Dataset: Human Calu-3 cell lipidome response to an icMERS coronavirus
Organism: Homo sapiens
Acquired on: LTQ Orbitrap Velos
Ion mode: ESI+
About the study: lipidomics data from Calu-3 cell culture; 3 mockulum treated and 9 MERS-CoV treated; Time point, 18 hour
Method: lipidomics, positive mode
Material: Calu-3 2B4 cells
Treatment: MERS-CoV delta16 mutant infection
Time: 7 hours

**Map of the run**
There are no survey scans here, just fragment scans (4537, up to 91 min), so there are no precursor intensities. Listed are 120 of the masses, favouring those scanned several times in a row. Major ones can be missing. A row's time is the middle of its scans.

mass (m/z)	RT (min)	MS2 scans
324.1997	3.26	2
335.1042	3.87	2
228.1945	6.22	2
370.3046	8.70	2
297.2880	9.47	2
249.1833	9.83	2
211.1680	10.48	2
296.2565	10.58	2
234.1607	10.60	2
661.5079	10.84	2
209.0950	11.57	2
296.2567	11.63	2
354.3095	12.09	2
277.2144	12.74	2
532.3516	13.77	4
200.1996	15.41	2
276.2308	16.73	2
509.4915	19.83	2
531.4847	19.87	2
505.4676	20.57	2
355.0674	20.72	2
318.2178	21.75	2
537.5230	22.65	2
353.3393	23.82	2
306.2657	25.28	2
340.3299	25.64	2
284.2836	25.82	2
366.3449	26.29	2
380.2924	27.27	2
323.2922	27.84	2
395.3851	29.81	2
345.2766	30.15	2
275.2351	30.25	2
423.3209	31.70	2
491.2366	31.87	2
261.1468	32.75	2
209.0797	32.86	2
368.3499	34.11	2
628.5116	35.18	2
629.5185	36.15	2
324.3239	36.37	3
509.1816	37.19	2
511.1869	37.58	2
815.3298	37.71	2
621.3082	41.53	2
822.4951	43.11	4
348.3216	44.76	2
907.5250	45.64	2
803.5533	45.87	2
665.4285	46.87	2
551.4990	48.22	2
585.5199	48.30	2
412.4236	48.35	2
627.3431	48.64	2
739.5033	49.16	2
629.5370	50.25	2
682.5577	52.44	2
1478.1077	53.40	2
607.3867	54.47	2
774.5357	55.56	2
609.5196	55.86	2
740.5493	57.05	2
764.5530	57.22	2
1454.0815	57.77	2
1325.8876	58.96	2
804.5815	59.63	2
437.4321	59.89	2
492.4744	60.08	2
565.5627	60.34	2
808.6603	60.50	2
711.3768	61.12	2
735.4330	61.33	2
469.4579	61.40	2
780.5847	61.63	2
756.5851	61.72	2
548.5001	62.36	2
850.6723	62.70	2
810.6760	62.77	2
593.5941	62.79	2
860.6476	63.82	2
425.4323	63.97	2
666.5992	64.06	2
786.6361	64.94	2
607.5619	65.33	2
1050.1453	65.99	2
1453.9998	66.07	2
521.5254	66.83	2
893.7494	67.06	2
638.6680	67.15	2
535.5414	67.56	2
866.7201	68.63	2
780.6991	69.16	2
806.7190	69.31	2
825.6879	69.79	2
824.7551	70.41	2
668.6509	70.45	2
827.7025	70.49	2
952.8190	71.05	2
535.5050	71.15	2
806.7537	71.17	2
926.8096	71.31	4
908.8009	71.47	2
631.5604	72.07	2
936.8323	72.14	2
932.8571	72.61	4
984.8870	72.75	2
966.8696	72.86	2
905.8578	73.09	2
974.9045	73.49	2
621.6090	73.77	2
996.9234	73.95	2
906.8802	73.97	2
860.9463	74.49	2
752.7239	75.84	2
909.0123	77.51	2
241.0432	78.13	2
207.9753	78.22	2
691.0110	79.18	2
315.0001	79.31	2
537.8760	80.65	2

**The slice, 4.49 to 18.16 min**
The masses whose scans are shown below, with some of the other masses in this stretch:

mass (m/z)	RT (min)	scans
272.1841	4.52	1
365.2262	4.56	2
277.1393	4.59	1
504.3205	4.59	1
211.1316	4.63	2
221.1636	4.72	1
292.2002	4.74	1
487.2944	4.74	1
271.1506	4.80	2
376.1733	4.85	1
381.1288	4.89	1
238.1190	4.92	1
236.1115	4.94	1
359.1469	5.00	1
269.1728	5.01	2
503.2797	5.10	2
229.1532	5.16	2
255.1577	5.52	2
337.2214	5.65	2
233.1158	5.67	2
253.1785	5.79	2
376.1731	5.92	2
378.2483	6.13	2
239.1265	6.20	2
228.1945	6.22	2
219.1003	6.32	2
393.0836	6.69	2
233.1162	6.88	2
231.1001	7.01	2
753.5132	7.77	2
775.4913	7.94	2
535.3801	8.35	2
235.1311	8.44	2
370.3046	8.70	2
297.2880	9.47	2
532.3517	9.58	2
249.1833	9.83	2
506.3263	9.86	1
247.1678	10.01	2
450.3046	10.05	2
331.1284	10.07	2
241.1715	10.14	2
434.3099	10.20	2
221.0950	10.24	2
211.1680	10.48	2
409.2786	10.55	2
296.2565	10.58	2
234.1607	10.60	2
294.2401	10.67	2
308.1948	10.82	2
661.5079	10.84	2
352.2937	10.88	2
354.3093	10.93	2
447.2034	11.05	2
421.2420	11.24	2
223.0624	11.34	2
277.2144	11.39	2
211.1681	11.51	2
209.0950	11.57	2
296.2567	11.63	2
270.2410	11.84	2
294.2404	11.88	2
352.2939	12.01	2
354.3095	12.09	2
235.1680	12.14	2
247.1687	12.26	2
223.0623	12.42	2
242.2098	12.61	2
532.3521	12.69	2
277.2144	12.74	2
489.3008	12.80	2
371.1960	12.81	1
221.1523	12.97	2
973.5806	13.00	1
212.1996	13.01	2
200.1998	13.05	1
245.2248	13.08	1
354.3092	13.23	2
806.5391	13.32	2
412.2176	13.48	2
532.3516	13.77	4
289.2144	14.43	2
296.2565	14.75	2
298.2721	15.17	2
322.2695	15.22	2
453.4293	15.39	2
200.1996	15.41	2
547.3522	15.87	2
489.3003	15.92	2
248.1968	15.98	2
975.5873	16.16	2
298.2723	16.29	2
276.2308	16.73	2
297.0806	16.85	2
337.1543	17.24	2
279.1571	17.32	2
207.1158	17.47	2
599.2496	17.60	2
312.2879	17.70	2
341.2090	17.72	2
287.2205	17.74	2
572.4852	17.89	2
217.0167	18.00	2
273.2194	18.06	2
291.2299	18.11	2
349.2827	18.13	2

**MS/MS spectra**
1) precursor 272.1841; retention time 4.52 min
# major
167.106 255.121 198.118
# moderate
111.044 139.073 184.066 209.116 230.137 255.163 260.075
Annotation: Ion formula probably C14H26NO4+.

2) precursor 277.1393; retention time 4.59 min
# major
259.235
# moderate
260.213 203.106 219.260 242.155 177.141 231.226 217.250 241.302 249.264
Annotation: Ion formula probably C14H22NaO4+. A better scan would help confirm this. Much of the strong signal is not assigned to this ion.

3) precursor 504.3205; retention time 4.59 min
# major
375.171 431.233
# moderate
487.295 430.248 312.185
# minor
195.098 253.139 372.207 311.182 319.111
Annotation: Ion formula probably C29H47NO4P+.
Possible structures for C29H43O4P [M+NH4]+ (probability):
  CC(C)(C)c1cc2c(c(C(C)(C)C)c1)OP(=O)(O)Oc1c(cc(C(C)(C)C)cc1C(C)(C)C)C2 0.47
  none of these 0.53
Peak assignments:
  487.295: C29H44O4P+ (NH3 lost)
  431.233: C25H36O4P+ (C4H11N lost)
  430.248: C25H37NO3P+ (C4H10O lost)
  375.171: C21H28O4P+ (C8H19N lost)
  312.185: C17H29O3P+•

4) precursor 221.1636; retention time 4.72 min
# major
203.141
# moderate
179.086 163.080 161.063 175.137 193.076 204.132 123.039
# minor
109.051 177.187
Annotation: Ion formula probably C13H21N2O+. A better scan would help confirm this. Much of the strong signal is not assigned to this ion.

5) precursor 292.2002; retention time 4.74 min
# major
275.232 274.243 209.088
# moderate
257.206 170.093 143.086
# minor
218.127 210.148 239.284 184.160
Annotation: Ion formula probably C16H26N3O2+. A better scan would help confirm this. Much of the strong signal is not assigned to this ion.

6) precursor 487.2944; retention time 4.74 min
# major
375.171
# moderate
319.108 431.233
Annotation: Tentatively CC(C)(C)c1cc2c(c(C(C)(C)C)c1)OP(=O)(O)Oc1c(cc(C(C)(C)C)cc1C(C)(C)C)C2 (C29H43O4P, [M+H]+). Class: Organic phosphoric acids and derivatives.
Possible structures for C29H43O4P [M+H]+ (probability):
  CC(C)(C)c1cc2c(c(C(C)(C)C)c1)OP(=O)(O)Oc1c(cc(C(C)(C)C)cc1C(C)(C)C)C2 0.53
  CC(C)(C)c1ccc2c(C(C)(C)C)c1Cc1c(C(C)(C)C)ccc(c1C(C)(C)C)OP(=O)(O)O2 0.04
  COP1(=O)Oc2c(cc(C(C)(C)C)cc2C(C)(C)C)-c2cc(C(C)(C)C)cc(C(C)(C)C)c2O1 0.04
  CC(C)(C)c1cc2c(c(C(C)(C)C)c1)Cc1c(cc(C(C)(C)C)cc1C(C)(C)C)OP(=O)(O)O2 0.04
  none of these 0.35
Peak assignments:
  431.233: C25H36O4P+ (C4H8 lost)
  375.171: C21H28O4P+ (C8H16 lost)
  319.108: C17H20O4P+ (C12H24 lost)

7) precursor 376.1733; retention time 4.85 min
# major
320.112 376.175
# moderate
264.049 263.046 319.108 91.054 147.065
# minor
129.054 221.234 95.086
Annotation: Ion formula probably C20H26NO6+. A better scan would help confirm this.
Peak assignments:
  376.175: C20H26NO6+ (precursor)
  320.112: C16H18NO6+ (C4H8 lost)
  264.049: C12H10NO6+ (C8H16 lost)
  147.065: C6H11O4+
  129.054: C6H9O3+
  95.086: C7H11+
  91.054: C7H7+

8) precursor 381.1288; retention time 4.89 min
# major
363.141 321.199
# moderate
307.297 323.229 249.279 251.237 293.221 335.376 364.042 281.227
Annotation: Ion formula probably C20H22NaO6+.

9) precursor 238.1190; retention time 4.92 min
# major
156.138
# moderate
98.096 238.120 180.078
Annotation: Small ions: 156.138 C9H18NO+, 98.096 C6H12N+. Formula candidates: C9H21NO4P+, score 0.30. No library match.

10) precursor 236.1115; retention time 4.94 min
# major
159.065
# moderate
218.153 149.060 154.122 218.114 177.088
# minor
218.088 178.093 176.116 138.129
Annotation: Likely triacetin, CC(=O)OCC(COC(C)=O)OC(C)=O (C9H14O6, [M+NH4]+). A better scan would help confirm this.
Possible structures for C9H14O6 [M+NH4]+ (probability):
  triacetin, CC(=O)OCC(COC(C)=O)OC(C)=O 0.80
  none of these 0.20
Peak assignments:
  159.065: C7H11O4+ (C2H7NO2 lost)

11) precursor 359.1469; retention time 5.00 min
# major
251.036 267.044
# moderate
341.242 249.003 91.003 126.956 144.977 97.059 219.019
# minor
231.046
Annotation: Ion formula probably C20H23O6+. A better scan would help confirm this. Much of the strong signal is not assigned to this ion.

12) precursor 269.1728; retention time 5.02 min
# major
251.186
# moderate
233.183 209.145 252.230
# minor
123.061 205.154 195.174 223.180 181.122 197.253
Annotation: Composition C15H25O4+; not identified further. A better scan would help confirm this. Much of the strong signal is not assigned to this ion.

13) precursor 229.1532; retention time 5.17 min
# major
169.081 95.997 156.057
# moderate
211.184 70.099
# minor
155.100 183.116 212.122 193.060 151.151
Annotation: Ion formula probably C11H21N2O3+. A better scan would help confirm this. Much of the strong signal is not assigned to this ion.

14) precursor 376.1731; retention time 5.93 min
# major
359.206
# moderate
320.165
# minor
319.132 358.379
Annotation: Ion formula probably C20H26NO6+. A better scan would help confirm this. Much of the strong signal is not assigned to this ion.

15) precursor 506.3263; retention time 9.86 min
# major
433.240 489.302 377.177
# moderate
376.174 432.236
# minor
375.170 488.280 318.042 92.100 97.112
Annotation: Mass differences fit NH3 to 489.302. Formula candidates: C29H48NO4S+, score 0.51; C32H45ClN3+, score 0.10. Assuming C29H48NO4S+: fragment formulas: 489.302 C29H45O4S+, 433.240 C25H37O4S+, 377.177 C21H29O4S+. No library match.

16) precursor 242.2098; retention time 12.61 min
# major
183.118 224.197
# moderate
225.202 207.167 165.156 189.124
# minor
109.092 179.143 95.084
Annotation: Ion formula probably C14H28NO2+. Much of the strong signal is not assigned to this ion.

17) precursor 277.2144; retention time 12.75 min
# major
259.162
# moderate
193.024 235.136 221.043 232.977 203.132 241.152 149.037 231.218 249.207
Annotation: Composition C18H29O2+; not identified further. A better scan would help confirm this. Much of the strong signal is not assigned to this ion.

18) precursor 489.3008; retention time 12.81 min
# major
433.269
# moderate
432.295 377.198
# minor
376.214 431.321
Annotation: Ion formula probably C29H44O4P+. What was isolated is the M+2 isotope of that ion.

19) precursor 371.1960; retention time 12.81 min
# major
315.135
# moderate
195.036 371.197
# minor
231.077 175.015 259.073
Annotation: Mass differences fit C4H8 to 315.135. Formula candidates: C19H32O5P+, score 0.25. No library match.

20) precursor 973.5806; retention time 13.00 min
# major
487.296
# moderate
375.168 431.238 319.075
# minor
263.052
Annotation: Likely formula C29H43O4P ([2M+H]+, ion C58H87O8P2+). Another ion of the same compound would help confirm this.
Peak assignments:
  487.296: C29H44O4P+
  375.168: C14H33O7P2+

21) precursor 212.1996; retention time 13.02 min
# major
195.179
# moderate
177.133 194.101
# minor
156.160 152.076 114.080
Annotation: Composition C13H26NO+; not identified further. A better scan would help confirm this. Much of the strong signal is not assigned to this ion.

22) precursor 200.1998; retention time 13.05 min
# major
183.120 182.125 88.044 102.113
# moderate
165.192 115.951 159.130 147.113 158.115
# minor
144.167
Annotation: Ion formula probably C12H26NO+. Much of the strong signal is not assigned to this ion.

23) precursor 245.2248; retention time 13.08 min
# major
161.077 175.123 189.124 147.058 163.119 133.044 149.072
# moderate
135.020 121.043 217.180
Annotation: Composition C18H29+; not identified further. A better scan would help confirm this. Much of the strong signal is not assigned to this ion.

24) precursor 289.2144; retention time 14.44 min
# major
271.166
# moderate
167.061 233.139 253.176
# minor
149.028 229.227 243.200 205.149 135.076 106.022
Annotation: Composition C19H29O2+; not identified further. A better scan would help confirm this. Much of the strong signal is not assigned to this ion.

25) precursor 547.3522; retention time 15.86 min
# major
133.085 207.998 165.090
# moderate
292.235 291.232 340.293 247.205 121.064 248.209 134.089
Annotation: Small ions: 133.085 C6H13O3+. Possible markers: 133.085 (polyethylene glycol unit). No formula scored well. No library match.

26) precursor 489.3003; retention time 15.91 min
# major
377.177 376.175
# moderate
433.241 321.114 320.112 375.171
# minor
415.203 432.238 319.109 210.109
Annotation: Ion formula probably C29H44O4P+. What was isolated is the M+2 isotope of that ion.

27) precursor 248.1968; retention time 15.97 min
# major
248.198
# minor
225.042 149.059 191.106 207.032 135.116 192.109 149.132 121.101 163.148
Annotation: Composition C14H27NNaO+; not identified further. Another ion of the same compound would help confirm this.

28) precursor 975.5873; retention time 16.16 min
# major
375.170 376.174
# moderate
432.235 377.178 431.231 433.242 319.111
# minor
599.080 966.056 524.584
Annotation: Ion formula probably C58H87O8P2+. What was isolated is the M+2 isotope of that ion.

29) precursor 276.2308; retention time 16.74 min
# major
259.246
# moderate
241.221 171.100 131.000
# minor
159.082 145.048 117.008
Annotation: Composition C18H30NO+; not identified further. A better scan would help confirm this. Much of the strong signal is not assigned to this ion.

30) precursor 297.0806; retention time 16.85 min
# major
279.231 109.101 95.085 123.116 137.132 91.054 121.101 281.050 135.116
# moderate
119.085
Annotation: Small ions: 121.101 C9H13+, 95.085 C7H11+, 91.054 C7H7+. Possible markers: 91.054 (benzyl or tropylium). No formula scored well. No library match.

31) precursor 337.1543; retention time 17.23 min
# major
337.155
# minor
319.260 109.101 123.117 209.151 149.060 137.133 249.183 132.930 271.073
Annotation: Small ions: 137.133 C10H17+, 123.117 C9H15+, 109.101 C8H13+. No formula scored well. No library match.

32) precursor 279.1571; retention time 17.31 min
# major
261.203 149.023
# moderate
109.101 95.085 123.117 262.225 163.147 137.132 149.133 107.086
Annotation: Likely formula C16H22O4 ([M+H]+, ion C16H23O4+). Class: Benzene and substituted derivatives.
Possible structures for C16H22O4 [M+H]+ (probability):
  Dibutyl phthalate, CCCCOC(=O)c1ccccc1C(=O)OCCCC 0.15
  Octyl hydrogen phthalate, CCCCCCCCOC(=O)c1ccccc1C(=O)O 0.06
  Diisobutyl phthalate, CC(C)COC(=O)c1ccccc1C(=O)OCC(C)C 0.06
  MEHP, CCCCC(CC)COC(=O)c1ccccc1C(=O)O 0.05
  none of these 0.68
Peak assignments:
  163.147: C12H19+ (C4H4O4 lost)
  149.133: C11H17+ (C5H6O4 lost)
  149.023: C8H5O3+ (C8H18O lost)
  137.132: C10H17+ (C6H6O4 lost)
  123.117: C9H15+ (C7H8O4 lost)
  109.101: C8H13+ (C8H10O4 lost)
  107.086: C8H11+ (C8H12O4 lost)
  95.085: C7H11+ (C9H12O4 lost)

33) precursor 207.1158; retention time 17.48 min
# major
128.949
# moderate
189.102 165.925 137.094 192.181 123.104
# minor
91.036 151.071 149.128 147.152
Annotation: Composition C16H15+; not identified further. A better scan would help confirm this. Much of the strong signal is not assigned to this ion.

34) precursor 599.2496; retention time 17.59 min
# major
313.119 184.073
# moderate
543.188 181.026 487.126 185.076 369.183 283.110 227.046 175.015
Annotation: Mass differences fit C4H8 to 543.188. No formula scored well. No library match.

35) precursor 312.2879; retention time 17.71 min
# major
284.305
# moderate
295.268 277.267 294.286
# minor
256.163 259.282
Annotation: Ion formula probably C19H38NO2+. Much of the strong signal is not assigned to this ion.

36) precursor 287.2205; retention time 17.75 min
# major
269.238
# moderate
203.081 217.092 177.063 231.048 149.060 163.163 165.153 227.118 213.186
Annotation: Ion formula probably C16H31O4+. A better scan would help confirm this. Much of the strong signal is not assigned to this ion.

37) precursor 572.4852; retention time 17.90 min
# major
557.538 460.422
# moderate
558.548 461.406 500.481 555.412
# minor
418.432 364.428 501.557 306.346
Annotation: Ion formula probably C33H66NO6+. A better scan would help confirm this. Much of the strong signal is not assigned to this ion.

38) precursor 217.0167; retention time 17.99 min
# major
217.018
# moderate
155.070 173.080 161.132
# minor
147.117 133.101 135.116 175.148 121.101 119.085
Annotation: No formula scored well. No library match.

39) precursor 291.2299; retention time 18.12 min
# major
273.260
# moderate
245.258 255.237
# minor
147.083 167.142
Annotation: Composition C19H31O2+; not identified further. A better scan would help confirm this. Much of the strong signal is not assigned to this ion.

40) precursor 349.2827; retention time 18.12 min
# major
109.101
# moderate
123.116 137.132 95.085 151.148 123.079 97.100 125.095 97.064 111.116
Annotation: Composition C21H37N2O2+; not identified further. A better scan would help confirm this.
Possible structures for C21H36N2O2 [M+H]+ (probability):
  CCCCCCCC(CCC1(N=C=O)CC(C)CC(C)(C)C1)N=C=O 0.14
  none of these 0.86
Peak assignments:
  151.148: C11H19+ (C10H18N2O2 lost)
  137.132: C10H17+
  125.095: C8H13O+
  123.116: C9H15+
  123.079: C8H11O+
  111.116: C8H15+
  109.101: C8H13+
  97.100: C7H13+
  97.064: C6H9O+
  95.085: C7H11+

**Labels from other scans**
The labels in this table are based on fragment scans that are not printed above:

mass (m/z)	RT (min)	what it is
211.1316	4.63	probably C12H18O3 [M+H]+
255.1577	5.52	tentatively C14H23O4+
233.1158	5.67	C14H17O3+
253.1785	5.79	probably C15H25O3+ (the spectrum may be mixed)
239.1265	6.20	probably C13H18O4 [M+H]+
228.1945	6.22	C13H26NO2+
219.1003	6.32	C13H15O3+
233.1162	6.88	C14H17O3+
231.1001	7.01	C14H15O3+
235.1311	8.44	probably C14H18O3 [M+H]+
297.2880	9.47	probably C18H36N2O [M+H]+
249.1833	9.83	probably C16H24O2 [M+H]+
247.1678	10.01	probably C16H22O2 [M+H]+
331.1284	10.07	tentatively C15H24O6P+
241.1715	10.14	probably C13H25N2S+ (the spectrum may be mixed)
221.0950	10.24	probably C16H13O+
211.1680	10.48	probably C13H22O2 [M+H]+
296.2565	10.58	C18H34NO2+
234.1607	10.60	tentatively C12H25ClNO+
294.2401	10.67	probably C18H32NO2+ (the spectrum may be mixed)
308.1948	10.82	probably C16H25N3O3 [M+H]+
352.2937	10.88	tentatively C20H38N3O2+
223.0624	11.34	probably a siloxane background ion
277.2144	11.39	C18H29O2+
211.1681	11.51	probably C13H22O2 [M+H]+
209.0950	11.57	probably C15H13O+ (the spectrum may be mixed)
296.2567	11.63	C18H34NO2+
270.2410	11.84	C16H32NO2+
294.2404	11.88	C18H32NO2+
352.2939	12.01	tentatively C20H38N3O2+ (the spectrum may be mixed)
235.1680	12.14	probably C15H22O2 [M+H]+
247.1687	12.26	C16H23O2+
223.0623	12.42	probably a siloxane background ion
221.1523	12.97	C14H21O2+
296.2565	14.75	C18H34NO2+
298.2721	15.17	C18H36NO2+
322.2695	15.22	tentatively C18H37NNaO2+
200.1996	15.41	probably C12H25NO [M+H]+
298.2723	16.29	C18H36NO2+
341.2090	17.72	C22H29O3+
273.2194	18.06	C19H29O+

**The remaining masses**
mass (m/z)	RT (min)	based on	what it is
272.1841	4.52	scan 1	tentatively C14H26NO4+
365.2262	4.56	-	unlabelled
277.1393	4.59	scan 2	tentatively C14H22NaO4+ (the spectrum may be mixed)
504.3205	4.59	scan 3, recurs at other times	tentatively C29H47NO4P+ (perhaps background, or a peak's tail)
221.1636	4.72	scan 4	tentatively C13H21N2O+ (the spectrum may be mixed)
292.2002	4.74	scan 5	tentatively C16H26N3O2+ (the spectrum may be mixed)
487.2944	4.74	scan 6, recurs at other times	tentatively CC(C)(C)c1cc2c(c(C(C)(C)C)c1)OP(=O)(O)Oc1c(cc(C(C)(C)C)cc1C(C)(C)C)C2, C29H43O4P [M+H]+, usually a lab contaminant (perhaps background, or a peak's tail)
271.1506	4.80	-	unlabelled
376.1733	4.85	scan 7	tentatively C20H26NO6+
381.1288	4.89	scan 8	tentatively C20H22NaO6+
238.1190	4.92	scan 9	unlabelled
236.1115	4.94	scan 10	likely triacetin, C9H14O6 [M+NH4]+
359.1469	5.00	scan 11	tentatively C20H23O6+ (the spectrum may be mixed)
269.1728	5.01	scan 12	probably C15H25O4+ (the spectrum may be mixed)
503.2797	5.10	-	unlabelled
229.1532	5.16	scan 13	tentatively C11H21N2O3+ (the spectrum may be mixed)
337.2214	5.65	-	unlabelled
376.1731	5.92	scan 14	tentatively C20H26NO6+ (the spectrum may be mixed)
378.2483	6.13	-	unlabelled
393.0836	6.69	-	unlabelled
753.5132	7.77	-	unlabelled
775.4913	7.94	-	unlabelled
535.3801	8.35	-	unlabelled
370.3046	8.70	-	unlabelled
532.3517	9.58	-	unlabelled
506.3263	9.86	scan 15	unlabelled
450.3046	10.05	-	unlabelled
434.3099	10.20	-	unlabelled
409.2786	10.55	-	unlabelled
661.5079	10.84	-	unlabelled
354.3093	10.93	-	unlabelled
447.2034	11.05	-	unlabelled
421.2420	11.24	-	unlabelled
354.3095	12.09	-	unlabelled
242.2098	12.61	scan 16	tentatively C14H28NO2+ (the spectrum may be mixed)
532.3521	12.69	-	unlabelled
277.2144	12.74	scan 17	probably C18H29O2+ (the spectrum may be mixed)
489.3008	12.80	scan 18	perhaps an isotope peak of C29H44O4P+
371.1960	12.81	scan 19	unlabelled
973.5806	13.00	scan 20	probably C29H43O4P [2M+H]+
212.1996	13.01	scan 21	probably C13H26NO+ (the spectrum may be mixed)
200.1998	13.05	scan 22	tentatively C12H26NO+ (the spectrum may be mixed)
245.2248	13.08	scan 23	probably C18H29+ (the spectrum may be mixed)
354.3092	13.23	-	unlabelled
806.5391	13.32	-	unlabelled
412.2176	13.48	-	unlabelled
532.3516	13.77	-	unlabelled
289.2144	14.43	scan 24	probably C19H29O2+ (the spectrum may be mixed)
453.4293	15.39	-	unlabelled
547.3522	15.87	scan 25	unlabelled
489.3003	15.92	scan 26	perhaps an isotope peak of C29H44O4P+
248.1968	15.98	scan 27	probably C14H27NNaO+
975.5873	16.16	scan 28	perhaps an isotope peak of C58H87O8P2+
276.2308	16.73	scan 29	probably C18H30NO+ (the spectrum may be mixed)
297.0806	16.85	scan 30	unlabelled
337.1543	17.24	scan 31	unlabelled
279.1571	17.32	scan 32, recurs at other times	probably C16H22O4 [M+H]+ (perhaps background, or a peak's tail)
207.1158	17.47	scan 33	probably C16H15+ (the spectrum may be mixed)
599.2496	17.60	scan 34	unlabelled
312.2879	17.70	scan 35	tentatively C19H38NO2+ (the spectrum may be mixed)
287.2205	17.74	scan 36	tentatively C16H31O4+ (the spectrum may be mixed)
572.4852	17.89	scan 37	tentatively C33H66NO6+ (the spectrum may be mixed)
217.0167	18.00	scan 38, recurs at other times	unlabelled (perhaps background, or a peak's tail)
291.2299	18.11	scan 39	probably C19H31O2+ (the spectrum may be mixed)
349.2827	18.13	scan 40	probably C21H37N2O2+